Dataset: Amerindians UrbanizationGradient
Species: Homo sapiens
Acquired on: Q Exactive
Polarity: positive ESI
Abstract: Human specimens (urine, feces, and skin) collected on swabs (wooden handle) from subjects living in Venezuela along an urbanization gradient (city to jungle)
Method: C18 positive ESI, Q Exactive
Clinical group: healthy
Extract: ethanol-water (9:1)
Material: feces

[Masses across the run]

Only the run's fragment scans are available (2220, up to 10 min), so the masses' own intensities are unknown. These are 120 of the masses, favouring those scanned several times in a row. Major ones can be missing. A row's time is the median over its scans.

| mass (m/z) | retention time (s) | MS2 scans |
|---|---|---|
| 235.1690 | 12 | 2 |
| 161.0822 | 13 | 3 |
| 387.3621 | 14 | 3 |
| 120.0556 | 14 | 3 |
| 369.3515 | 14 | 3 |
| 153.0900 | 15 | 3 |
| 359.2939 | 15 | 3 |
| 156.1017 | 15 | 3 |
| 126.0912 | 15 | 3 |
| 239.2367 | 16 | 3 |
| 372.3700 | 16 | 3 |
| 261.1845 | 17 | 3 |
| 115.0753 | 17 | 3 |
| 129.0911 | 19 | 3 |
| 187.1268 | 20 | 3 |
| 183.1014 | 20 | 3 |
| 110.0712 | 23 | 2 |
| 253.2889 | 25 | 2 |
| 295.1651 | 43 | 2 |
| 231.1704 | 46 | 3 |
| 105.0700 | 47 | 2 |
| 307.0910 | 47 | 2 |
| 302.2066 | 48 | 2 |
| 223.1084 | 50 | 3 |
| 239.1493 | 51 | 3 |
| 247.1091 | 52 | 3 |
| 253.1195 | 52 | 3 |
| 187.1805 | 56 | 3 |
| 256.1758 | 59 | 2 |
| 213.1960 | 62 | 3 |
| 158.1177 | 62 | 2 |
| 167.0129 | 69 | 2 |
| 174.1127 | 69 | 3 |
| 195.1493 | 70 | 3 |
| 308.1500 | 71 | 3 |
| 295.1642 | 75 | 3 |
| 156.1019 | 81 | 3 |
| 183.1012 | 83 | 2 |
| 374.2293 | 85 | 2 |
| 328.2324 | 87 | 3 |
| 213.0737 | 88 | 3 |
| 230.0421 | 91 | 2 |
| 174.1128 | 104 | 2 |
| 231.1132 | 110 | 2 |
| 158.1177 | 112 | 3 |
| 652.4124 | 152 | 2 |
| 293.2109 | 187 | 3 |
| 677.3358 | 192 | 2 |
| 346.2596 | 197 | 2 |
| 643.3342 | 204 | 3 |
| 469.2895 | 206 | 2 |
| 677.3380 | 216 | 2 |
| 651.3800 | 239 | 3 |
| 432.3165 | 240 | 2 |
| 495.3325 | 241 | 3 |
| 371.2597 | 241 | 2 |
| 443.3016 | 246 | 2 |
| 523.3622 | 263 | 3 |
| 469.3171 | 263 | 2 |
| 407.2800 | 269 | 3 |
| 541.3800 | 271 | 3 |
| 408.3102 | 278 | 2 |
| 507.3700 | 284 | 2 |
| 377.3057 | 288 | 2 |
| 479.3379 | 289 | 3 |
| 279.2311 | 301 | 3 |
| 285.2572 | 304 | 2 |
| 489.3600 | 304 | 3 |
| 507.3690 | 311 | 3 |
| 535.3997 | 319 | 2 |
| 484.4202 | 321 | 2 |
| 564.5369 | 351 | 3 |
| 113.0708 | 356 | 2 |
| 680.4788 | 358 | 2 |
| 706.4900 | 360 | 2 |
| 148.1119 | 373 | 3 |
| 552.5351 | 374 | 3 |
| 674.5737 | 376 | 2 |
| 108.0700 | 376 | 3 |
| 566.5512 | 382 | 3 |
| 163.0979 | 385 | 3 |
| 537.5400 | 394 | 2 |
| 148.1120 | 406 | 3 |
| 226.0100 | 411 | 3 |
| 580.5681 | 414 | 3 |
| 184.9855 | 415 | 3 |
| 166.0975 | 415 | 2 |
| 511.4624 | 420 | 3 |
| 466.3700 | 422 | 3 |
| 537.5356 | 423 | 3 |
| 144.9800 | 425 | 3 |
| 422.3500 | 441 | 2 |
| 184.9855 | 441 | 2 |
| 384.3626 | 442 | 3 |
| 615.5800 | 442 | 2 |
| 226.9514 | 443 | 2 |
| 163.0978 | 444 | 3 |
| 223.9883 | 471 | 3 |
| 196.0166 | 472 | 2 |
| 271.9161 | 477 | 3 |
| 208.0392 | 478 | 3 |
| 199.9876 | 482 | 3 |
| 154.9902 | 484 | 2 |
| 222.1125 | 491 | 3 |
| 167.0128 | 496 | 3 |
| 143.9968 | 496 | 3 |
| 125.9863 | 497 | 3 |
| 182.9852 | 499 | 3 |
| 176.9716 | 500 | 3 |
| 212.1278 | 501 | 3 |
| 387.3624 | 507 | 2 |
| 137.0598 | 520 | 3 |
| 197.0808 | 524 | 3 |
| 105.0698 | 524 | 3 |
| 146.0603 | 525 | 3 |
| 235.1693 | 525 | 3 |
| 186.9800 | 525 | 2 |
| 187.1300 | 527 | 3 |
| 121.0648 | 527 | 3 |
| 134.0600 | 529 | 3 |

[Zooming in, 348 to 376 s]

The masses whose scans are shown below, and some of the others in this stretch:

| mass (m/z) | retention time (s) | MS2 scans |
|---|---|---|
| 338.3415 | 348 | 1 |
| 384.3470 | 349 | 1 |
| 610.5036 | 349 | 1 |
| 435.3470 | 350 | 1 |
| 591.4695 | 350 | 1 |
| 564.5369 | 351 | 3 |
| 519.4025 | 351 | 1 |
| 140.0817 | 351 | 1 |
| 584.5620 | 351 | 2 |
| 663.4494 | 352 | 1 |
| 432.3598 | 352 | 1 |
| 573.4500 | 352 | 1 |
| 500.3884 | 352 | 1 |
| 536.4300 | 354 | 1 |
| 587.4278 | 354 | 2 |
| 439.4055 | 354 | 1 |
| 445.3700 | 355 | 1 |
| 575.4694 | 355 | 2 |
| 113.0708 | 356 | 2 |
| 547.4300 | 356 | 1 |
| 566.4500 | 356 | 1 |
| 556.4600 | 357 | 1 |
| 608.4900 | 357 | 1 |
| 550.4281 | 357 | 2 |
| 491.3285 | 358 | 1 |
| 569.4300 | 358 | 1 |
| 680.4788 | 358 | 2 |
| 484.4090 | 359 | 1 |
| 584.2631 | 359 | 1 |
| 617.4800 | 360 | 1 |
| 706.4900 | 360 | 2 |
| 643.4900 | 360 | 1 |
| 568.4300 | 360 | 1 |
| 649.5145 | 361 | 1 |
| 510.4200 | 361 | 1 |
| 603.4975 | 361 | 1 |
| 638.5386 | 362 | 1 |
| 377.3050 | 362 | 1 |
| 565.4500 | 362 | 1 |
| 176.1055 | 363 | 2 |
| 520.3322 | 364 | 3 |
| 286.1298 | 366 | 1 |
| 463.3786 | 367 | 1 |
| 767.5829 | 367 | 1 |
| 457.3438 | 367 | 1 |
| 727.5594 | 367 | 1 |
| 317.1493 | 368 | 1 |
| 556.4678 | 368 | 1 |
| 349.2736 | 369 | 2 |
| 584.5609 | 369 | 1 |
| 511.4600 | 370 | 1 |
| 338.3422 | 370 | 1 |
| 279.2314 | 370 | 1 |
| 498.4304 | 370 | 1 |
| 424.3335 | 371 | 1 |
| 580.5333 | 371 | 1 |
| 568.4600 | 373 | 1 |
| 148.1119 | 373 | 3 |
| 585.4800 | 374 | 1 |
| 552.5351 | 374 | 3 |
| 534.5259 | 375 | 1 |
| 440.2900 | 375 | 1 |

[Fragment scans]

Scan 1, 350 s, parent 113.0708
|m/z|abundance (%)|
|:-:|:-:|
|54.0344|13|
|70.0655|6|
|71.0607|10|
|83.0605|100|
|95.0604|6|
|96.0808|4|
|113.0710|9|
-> C5H9N2O+; most likely C5H8N2O as [M+H]+. No structure assigned. (p = 0.76).
Peaks: 54.0344: C3H4N+ loss of C2H5NO | 70.0655: C4H8N+ loss of HNCO | 71.0607: C3H7N2+ loss of C2H2O | 83.0605: C4H7N2+ loss of CH2O | 95.0604: C5H7N2+ loss of H2O | 113.0710: C5H9N2O+ precursor

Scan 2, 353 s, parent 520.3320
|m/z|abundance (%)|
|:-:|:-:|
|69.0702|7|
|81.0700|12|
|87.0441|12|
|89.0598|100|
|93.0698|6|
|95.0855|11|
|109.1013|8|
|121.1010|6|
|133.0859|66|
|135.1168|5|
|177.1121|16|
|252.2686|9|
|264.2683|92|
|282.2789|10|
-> Ion formula probably C22H50NO12+. (p = 0.83).
Peaks: 69.0702: C5H9+ | 81.0700: C6H9+ | 87.0441: C4H7O2+ | 89.0598: C4H9O2+ | 93.0698: C7H9+ | 95.0855: C7H11+ | 109.1013: C8H13+ | 133.0859: C6H13O3+ | 135.1168: C10H15+ | 177.1121: C8H17O4+ | 252.2686: C17H34N+ | 264.2683: C18H34N+ | 282.2789: C18H36NO+

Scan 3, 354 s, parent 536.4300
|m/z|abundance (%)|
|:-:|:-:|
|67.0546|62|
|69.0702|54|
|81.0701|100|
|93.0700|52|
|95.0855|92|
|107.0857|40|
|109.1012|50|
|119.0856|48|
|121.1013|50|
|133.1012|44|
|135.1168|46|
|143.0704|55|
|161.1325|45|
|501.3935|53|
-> Ion formula probably C32H58NO5+. A better scan would help confirm this. (p = 0.83).
Peaks: 67.0546: C5H7+ | 69.0702: C5H9+ | 81.0701: C6H9+ | 93.0700: C7H9+ | 95.0855: C7H11+ | 107.0857: C8H11+ | 109.1012: C8H13+ | 119.0856: C9H11+ | 133.1012: C10H13+ | 135.1168: C10H15+ | 143.0704: C7H11O3+ | 161.1325: C12H17+ | 501.3935: C32H53O4+ loss of H2O + NH3

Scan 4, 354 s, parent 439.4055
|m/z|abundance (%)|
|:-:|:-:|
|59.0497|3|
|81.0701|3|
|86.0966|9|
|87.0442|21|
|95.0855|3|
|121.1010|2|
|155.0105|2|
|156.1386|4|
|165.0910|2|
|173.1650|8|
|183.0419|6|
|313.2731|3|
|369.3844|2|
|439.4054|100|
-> By mass alone: 95.0855 C7H11+, 87.0442 C4H7O2+, 86.0966 C5H12N+, 81.0701 C6H9+, 59.0497 C3H7O+.

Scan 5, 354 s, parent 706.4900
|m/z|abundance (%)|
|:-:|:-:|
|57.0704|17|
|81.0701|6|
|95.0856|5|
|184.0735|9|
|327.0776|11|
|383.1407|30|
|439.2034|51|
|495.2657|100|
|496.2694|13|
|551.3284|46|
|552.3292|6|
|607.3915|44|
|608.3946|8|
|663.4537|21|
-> Formula candidates: C37H74NO7P2+, score 0.11. By mass alone: 81.0701 C6H9+, 57.0704 C4H9+.

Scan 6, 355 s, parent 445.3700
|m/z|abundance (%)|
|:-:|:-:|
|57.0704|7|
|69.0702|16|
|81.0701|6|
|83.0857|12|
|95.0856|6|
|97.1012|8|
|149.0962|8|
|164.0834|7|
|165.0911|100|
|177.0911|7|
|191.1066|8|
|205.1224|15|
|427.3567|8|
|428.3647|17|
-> C29H49O3+; most likely C29H48O3 as [M+H]+. No structure assigned. (p = 0.87). Likely class: Prenol lipids.
Chance of each structure for C29H48O3 [M+H]+: Cc1c(C)c2c(c(C)c1O)CC(=O)C(C)(CCCC(C)CCCC(C)CCCC(C)C)O2, p=0.17 | Cc1c(C)c2c(c(C)c1O)CCC(C)(CCCC(C)CCCC(C)CCCC1(C)CO1)O2 (in silico), p=0.06 | something else, p=0.77
Peaks: 57.0704: C4H9+ | 69.0702: C5H9+ | 81.0701: C6H9+ | 83.0857: C6H11+ | 95.0856: C7H11+ | 97.1012: C7H13+ | 149.0962: C10H13O+ | 165.0911: C10H13O2+ | 177.0911: C11H13O2+ | 191.1066: C12H15O2+ | 205.1224: C13H17O2+ | 427.3567: C29H47O2+ loss of H2O | 428.3647: C29H48O2+•

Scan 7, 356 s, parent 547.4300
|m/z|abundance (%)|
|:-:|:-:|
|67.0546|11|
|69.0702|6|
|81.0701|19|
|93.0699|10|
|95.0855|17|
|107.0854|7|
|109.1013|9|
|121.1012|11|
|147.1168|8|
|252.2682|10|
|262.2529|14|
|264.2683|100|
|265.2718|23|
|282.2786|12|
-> C29H59N2O7+; most likely C29H58N2O7 as [M+H]+. No structure assigned. (p = 0.74).
Chance of each structure for C29H58N2O7 [M+H]+: CCCCCCCCCCCCCC=CC(O)C(CO)NC(=O)CCOCCOCCOCCOCCN, p=0.43 | something else, p=0.57
Peaks: 67.0546: C5H7+ | 69.0702: C5H9+ | 81.0701: C6H9+ | 93.0699: C7H9+ | 95.0855: C7H11+ | 107.0854: C8H11+ | 109.1013: C8H13+ | 147.1168: C11H15+ | 252.2682: C17H34N+ | 262.2529: C18H32N+ | 264.2683: C18H34N+ | 282.2786: C18H36NO+

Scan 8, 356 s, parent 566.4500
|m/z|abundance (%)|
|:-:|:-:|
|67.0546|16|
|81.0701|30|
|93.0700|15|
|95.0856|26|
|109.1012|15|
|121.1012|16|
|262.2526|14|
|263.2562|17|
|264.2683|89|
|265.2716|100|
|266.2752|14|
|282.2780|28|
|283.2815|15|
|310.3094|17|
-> By mass alone: 109.1012 C8H13+, 95.0856 C7H11+, 93.0700 C7H9+, 81.0701 C6H9+, 67.0546 C5H7+.

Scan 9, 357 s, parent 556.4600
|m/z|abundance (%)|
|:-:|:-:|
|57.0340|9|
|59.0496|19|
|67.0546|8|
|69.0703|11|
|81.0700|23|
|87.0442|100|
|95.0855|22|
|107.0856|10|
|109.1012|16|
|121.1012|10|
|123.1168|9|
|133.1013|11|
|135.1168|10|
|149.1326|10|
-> Ion formula probably C32H62NO6+. A better scan would help confirm this. (p = 0.69).
Peaks: 57.0340: C3H5O+ | 59.0496: C3H7O+ | 67.0546: C5H7+ | 69.0703: C5H9+ | 81.0700: C6H9+ | 87.0442: C4H7O2+ | 95.0855: C7H11+ | 107.0856: C8H11+ | 109.1012: C8H13+ | 123.1168: C9H15+ | 133.1013: C10H13+ | 135.1168: C10H15+ | 149.1326: C11H17+

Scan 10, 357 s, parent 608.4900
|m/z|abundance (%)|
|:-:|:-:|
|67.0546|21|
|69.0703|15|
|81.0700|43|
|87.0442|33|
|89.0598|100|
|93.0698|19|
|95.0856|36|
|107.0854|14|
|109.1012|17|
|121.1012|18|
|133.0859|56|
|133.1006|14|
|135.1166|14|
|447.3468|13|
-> By mass alone: 135.1166 C10H15+, 133.1006 C10H13+, 109.1012 C8H13+, 107.0854 C8H11+, 95.0856 C7H11+, 93.0698 C7H9+, 89.0598 C4H9O2+, 87.0442 C4H7O2+, 81.0700 C6H9+, 69.0703 C5H9+, 67.0546 C5H7+.

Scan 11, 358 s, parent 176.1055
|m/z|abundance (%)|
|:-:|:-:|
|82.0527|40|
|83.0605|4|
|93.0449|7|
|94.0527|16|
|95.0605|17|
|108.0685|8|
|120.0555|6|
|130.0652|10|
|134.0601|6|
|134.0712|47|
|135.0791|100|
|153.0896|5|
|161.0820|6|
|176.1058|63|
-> Ion formula probably C9H15NNaO+. This ion alone may not settle the call. (p = 0.66).
Peaks: 135.0791: C7H12NaO+ loss of C2H3N | 176.1058: C9H15NNaO+ precursor

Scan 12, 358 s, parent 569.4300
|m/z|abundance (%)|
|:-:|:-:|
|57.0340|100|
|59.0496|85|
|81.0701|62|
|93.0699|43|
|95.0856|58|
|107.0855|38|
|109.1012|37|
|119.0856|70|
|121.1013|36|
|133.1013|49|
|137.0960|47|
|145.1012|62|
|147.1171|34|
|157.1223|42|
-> Formula candidates: C35H57N2O4+, score 0.19. By mass alone: 147.1171 C11H15+, 145.1012 C11H13+, 133.1013 C10H13+, 119.0856 C9H11+, 109.1012 C8H13+, 107.0855 C8H11+, 95.0856 C7H11+, 93.0699 C7H9+, 81.0701 C6H9+, 59.0496 C3H7O+, 57.0340 C3H5O+.

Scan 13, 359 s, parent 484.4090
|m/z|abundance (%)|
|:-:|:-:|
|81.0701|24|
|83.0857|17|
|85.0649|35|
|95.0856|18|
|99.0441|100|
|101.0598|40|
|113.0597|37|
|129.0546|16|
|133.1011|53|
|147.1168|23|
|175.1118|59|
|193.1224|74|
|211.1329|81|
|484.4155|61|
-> By mass alone: 147.1168 C11H15+, 133.1011 C10H13+, 95.0856 C7H11+, 83.0857 C6H11+, 81.0701 C6H9+.

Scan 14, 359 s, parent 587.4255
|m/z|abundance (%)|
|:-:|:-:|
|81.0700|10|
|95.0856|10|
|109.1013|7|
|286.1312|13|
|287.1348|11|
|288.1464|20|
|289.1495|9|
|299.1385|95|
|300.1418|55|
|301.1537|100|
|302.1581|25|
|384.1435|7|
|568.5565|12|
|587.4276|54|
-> By mass alone: 109.1013 C8H13+, 95.0856 C7H11+, 81.0700 C6H9+.

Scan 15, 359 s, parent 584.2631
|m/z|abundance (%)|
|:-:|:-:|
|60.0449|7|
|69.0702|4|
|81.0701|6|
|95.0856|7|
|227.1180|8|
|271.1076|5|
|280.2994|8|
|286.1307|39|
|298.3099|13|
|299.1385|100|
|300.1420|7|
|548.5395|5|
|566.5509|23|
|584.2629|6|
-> By mass alone: 95.0856 C7H11+, 81.0701 C6H9+, 60.0449 C2H6NO+.

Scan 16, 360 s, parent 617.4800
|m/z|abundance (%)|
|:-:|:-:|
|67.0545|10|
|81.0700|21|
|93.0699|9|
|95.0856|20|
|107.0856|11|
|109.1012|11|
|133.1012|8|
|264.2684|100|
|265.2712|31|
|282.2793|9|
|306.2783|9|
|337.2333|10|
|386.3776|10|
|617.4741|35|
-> By mass alone: 133.1012 C10H13+, 109.1012 C8H13+, 107.0856 C8H11+, 95.0856 C7H11+, 93.0699 C7H9+, 81.0700 C6H9+, 67.0545 C5H7+.

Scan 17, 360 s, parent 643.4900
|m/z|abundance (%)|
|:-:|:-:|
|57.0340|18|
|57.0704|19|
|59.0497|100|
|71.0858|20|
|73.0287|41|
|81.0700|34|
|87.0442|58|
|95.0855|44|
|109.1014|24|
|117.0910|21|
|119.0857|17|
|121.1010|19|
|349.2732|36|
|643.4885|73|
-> C38H68NaO6+; most likely C38H68O6 as [M+Na]+. No structure assigned. This ion alone may not settle the call. (p = 0.72).
Peaks: 57.0340: C3H5O+ | 57.0704: C4H9+ | 59.0497: C3H7O+ | 71.0858: C5H11+ | 73.0287: C3H5O2+ | 81.0700: C6H9+ | 87.0442: C4H7O2+ | 95.0855: C7H11+ | 109.1014: C8H13+ | 117.0910: C6H13O2+ | 119.0857: C9H11+ | 643.4885: C38H68NaO6+ precursor

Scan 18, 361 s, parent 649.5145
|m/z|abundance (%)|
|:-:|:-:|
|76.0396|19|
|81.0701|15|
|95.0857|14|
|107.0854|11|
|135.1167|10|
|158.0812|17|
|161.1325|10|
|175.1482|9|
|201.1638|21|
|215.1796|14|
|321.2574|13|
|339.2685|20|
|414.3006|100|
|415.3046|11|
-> Ion formula probably C38H69N2O6+. (p = 0.80).
Chance of each structure for C38H65NO6 [M+NH4]+: CCCCCCCCCCCC(=O)OC1CCC2(C)C(CCC3C2CC(O)C2(C)C(C(C)CCC(=O)NCC(=O)O)CCC32)C1, p=0.37 | something else, p=0.63
Peaks: 76.0396: C2H6NO2+ | 81.0701: C6H9+ | 95.0857: C7H11+ | 107.0854: C8H11+ | 135.1167: C10H15+ | 158.0812: C7H12NO3+ | 161.1325: C12H17+ | 175.1482: C13H19+ | 201.1638: C15H21+ | 215.1796: C16H23+ | 321.2574: C24H33+ | 339.2685: C24H35O+

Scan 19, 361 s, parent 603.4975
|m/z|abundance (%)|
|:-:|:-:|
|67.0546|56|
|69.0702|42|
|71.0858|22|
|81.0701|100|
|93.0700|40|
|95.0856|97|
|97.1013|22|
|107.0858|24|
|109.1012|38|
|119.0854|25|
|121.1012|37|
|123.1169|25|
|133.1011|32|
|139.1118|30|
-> Ion formula probably C38H67O5+. (p = 0.78).
Peaks: 67.0546: C5H7+ | 69.0702: C5H9+ | 71.0858: C5H11+ | 81.0701: C6H9+ | 93.0700: C7H9+ | 95.0856: C7H11+ | 97.1013: C7H13+ | 107.0858: C8H11+ | 109.1012: C8H13+ | 119.0854: C9H11+ | 123.1169: C9H15+ | 133.1011: C10H13+ | 139.1118: C9H15O+

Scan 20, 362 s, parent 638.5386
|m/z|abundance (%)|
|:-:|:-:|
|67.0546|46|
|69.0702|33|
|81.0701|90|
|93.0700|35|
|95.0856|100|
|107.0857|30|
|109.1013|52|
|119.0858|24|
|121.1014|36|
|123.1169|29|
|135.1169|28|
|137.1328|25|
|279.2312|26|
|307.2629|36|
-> Elutes with scan 17, and together they fit one molecule, C38H68O6, as [M+Na]+ there and [M+NH4]+ here. That would make the ion C38H72NO6+.
Peaks: 67.0546: C5H7+ | 69.0702: C5H9+ | 81.0701: C6H9+ | 93.0700: C7H9+ | 95.0856: C7H11+ | 107.0857: C8H11+ | 109.1013: C8H13+ | 119.0858: C9H11+ | 123.1169: C9H15+ | 135.1169: C10H15+ | 137.1328: C10H17+ | 279.2312: C18H31O2+ | 307.2629: C20H35O2+

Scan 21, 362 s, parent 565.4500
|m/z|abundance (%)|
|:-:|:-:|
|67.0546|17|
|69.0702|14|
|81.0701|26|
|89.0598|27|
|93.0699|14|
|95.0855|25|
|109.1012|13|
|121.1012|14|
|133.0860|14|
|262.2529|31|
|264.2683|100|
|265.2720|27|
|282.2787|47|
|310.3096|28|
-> Ion formula probably C34H61O6+. A better scan would help confirm this. Much of the strong signal is not assigned to this ion.

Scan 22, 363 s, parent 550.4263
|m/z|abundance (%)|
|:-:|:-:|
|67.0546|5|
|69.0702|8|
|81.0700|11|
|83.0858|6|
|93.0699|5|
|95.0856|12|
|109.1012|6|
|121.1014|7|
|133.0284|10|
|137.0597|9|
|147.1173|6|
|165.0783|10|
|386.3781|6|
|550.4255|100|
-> Ion formula probably C36H56NO3+. (p = 0.53).
Peaks: 67.0546: C5H7+ | 69.0702: C5H9+ | 81.0700: C6H9+ | 83.0858: C6H11+ | 93.0699: C7H9+ | 95.0856: C7H11+ | 109.1012: C8H13+ | 133.0284: C8H5O2+ | 137.0597: C8H9O2+ | 147.1173: C11H15+ | 165.0783: C9H11NO2+• | 386.3781: C27H48N+ | 550.4255: C36H56NO3+ precursor

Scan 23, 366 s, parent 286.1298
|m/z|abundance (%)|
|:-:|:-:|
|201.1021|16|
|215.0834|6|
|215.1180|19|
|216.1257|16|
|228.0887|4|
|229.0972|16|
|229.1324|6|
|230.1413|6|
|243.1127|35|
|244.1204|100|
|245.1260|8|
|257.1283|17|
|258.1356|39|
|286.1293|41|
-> Ion formula probably C14H16N5O2+. (p = 0.62).
Chance of each structure for C14H15N5O2 [M+H]+: Taniplon, COc1nc2nc(-c3noc(C)n3)cn2c2c1CCCC2, p=0.20 | something else, p=0.80
Peaks: 201.1021: C12H13N2O+ loss of C2H3N3O | 215.1180: C13H15N2O+ loss of CHN3O | 228.0887: C11H10N5O+ loss of C3H6O | 229.0972: C13H13N2O2+ loss of CH3N3 | 230.1413: C12H16N5+ loss of C2O2 | 244.1204: C12H14N5O+ loss of C2H2O | 257.1283: C13H15N5O+• | 258.1356: C13H16N5O+ loss of CO | 286.1293: C14H16N5O2+ precursor

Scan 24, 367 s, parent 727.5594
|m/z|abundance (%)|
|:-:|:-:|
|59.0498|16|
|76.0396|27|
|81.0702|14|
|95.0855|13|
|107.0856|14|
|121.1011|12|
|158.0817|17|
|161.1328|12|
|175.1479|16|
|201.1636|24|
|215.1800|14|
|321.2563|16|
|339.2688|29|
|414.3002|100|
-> By mass alone: 161.1328 C12H17+, 158.0817 C7H12NO3+, 107.0856 C8H11+, 95.0855 C7H11+, 81.0702 C6H9+, 76.0396 C2H6NO2+, 59.0498 C3H7O+.

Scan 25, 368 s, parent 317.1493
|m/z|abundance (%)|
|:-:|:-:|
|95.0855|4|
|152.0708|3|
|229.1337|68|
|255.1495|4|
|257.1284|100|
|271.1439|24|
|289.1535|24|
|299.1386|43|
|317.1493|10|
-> C17H21N2O4+; most likely C17H20N2O4 as [M+H]+. No structure assigned. (p = 0.84). Likely class: Tetrapyrroles and derivatives.
Chance of each structure for C17H20N2O4 [M+H]+: CCC1=C(C)C(=O)NC1=Cc1[nH]c(C=O)c(CCC(=O)O)c1C (in silico), p=0.11 | CCC1=C(C)C(=Cc2[nH]c(C=O)c(CCC(=O)O)c2C)NC1=O (in silico), p=0.05 | something else, p=0.84
Peaks: 229.1337: C14H17N2O+ loss of C3H4O3 | 257.1284: C15H17N2O2+ loss of C2H4O2 | 271.1439: C16H19N2O2+ loss of CH2O2 | 289.1535: C16H21N2O3+ loss of CO | 299.1386: C17H19N2O3+ loss of H2O | 317.1493: C17H21N2O4+ precursor

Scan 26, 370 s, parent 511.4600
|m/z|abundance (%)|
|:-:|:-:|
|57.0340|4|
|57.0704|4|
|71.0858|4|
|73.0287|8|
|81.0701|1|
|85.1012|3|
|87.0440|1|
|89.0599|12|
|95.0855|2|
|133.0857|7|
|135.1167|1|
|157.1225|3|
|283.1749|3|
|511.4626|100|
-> By mass alone: 135.1167 C10H15+, 95.0855 C7H11+, 89.0599 C4H9O2+, 87.0440 C4H7O2+, 85.1012 C6H13+, 81.0701 C6H9+, 73.0287 C3H5O2+, 71.0858 C5H11+, 57.0704 C4H9+, 57.0340 C3H5O+.

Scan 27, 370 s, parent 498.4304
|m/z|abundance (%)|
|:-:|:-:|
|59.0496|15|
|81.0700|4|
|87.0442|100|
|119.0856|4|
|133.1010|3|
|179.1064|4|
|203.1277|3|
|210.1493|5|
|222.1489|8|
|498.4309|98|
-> Formula candidates: C33H56NO2+, score 0.76. Assuming C33H56NO2+: assigned ions: 222.1489 C13H20NO2+, 210.1493 C12H20NO2+, 119.0856 C9H11+, 87.0442 C4H7O2+, 81.0700 C6H9+, 59.0496 C3H7O+.

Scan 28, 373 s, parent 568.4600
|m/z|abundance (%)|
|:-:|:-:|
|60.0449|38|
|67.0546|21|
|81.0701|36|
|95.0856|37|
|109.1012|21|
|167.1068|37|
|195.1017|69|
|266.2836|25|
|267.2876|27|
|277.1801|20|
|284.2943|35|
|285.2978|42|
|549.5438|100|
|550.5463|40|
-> By mass alone: 109.1012 C8H13+, 95.0856 C7H11+, 81.0701 C6H9+, 67.0546 C5H7+, 60.0449 C2H6NO+.

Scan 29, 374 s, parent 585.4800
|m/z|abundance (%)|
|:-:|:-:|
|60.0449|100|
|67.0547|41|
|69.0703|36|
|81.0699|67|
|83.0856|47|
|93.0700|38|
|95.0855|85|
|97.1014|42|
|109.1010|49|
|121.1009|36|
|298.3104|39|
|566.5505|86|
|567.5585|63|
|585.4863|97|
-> By mass alone: 109.1010 C8H13+, 97.1014 C7H13+, 95.0855 C7H11+, 93.0700 C7H9+, 83.0856 C6H11+, 81.0699 C6H9+, 69.0703 C5H9+, 67.0547 C5H7+, 60.0449 C2H6NO+.

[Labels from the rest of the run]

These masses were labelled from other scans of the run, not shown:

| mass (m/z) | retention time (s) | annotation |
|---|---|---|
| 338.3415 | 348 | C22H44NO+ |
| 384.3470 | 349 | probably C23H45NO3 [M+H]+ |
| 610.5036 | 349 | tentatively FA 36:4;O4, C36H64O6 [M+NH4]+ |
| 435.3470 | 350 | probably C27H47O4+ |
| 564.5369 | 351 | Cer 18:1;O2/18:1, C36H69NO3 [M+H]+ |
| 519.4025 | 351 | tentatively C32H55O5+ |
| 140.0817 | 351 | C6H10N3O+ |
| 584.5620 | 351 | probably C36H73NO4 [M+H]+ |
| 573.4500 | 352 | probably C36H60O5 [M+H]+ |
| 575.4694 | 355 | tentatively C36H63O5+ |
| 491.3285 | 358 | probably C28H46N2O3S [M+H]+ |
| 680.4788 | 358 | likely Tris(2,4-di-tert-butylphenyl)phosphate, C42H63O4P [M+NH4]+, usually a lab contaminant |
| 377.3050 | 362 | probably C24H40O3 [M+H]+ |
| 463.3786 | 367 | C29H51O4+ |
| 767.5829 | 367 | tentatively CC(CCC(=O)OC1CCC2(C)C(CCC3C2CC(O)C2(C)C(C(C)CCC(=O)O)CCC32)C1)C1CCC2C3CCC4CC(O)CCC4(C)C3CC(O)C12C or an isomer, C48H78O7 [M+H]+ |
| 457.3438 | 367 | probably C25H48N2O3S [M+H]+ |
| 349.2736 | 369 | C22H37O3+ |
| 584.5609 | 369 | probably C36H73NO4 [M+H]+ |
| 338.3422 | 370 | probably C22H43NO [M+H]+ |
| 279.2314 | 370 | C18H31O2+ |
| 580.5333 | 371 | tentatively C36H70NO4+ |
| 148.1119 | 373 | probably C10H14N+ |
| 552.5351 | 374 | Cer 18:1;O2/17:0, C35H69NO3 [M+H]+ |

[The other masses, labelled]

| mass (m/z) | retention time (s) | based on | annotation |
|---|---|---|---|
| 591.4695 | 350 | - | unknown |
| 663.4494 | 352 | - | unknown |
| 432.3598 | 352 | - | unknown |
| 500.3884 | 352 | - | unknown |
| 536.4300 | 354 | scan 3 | tentatively C32H58NO5+ |
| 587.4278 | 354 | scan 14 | unknown |
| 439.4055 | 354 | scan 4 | unknown |
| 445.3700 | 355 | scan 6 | probably C29H48O3 [M+H]+ |
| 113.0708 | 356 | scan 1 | probably C5H8N2O [M+H]+ |
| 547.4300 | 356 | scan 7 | probably C29H58N2O7 [M+H]+ |
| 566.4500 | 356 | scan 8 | unknown |
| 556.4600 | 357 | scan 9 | tentatively C32H62NO6+ |
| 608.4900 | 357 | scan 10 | unknown |
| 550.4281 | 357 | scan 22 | tentatively C36H56NO3+ |
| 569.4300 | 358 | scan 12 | unknown |
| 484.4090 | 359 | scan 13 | unknown |
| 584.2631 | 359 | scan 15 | unknown |
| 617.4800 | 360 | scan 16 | unknown |
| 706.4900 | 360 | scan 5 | unknown |
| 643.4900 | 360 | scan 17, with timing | probably [M+Na]+ of the molecule that gives 638.5386 (C38H68O6) |
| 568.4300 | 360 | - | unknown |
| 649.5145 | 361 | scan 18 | tentatively C38H69N2O6+ |
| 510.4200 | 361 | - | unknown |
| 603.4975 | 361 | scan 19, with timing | probably [M+H-H2O]+ of the molecule that gives 638.5386 (C38H68O6) |
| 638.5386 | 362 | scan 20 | probably C38H68O6 [M+NH4]+ |
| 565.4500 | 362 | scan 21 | tentatively C34H61O6+ (the spectrum may be mixed) |
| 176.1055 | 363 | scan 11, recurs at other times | tentatively C9H15NNaO+ (perhaps background, or a peak's tail) |
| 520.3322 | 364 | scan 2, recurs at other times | tentatively C22H50NO12+ (perhaps background, or a peak's tail) |
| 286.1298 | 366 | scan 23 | tentatively C14H16N5O2+ |
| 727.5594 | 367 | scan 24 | unknown |
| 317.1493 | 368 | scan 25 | probably C17H20N2O4 [M+H]+ |
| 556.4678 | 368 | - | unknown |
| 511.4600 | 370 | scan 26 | unknown |
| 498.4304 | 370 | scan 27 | unknown |
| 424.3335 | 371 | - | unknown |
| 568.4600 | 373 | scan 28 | unknown |
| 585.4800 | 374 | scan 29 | unknown |
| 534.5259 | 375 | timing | probably [M+H-H2O]+ of the molecule that gives 552.5351 (Cer 18:1;O2/17:0) |
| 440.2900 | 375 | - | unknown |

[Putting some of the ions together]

- At 362 s, 3 masses probably come from one molecule, C38H68O6: 638.5386 [M+NH4]+, 643.4900 [M+Na]+ and 603.4975 [M+H-H2O]+.
- At 374 s, 2 masses probably come from one molecule, Cer 18:1;O2/17:0 (C35H69NO3): 552.5351 [M+H]+ and 534.5259 [M+H-H2O]+.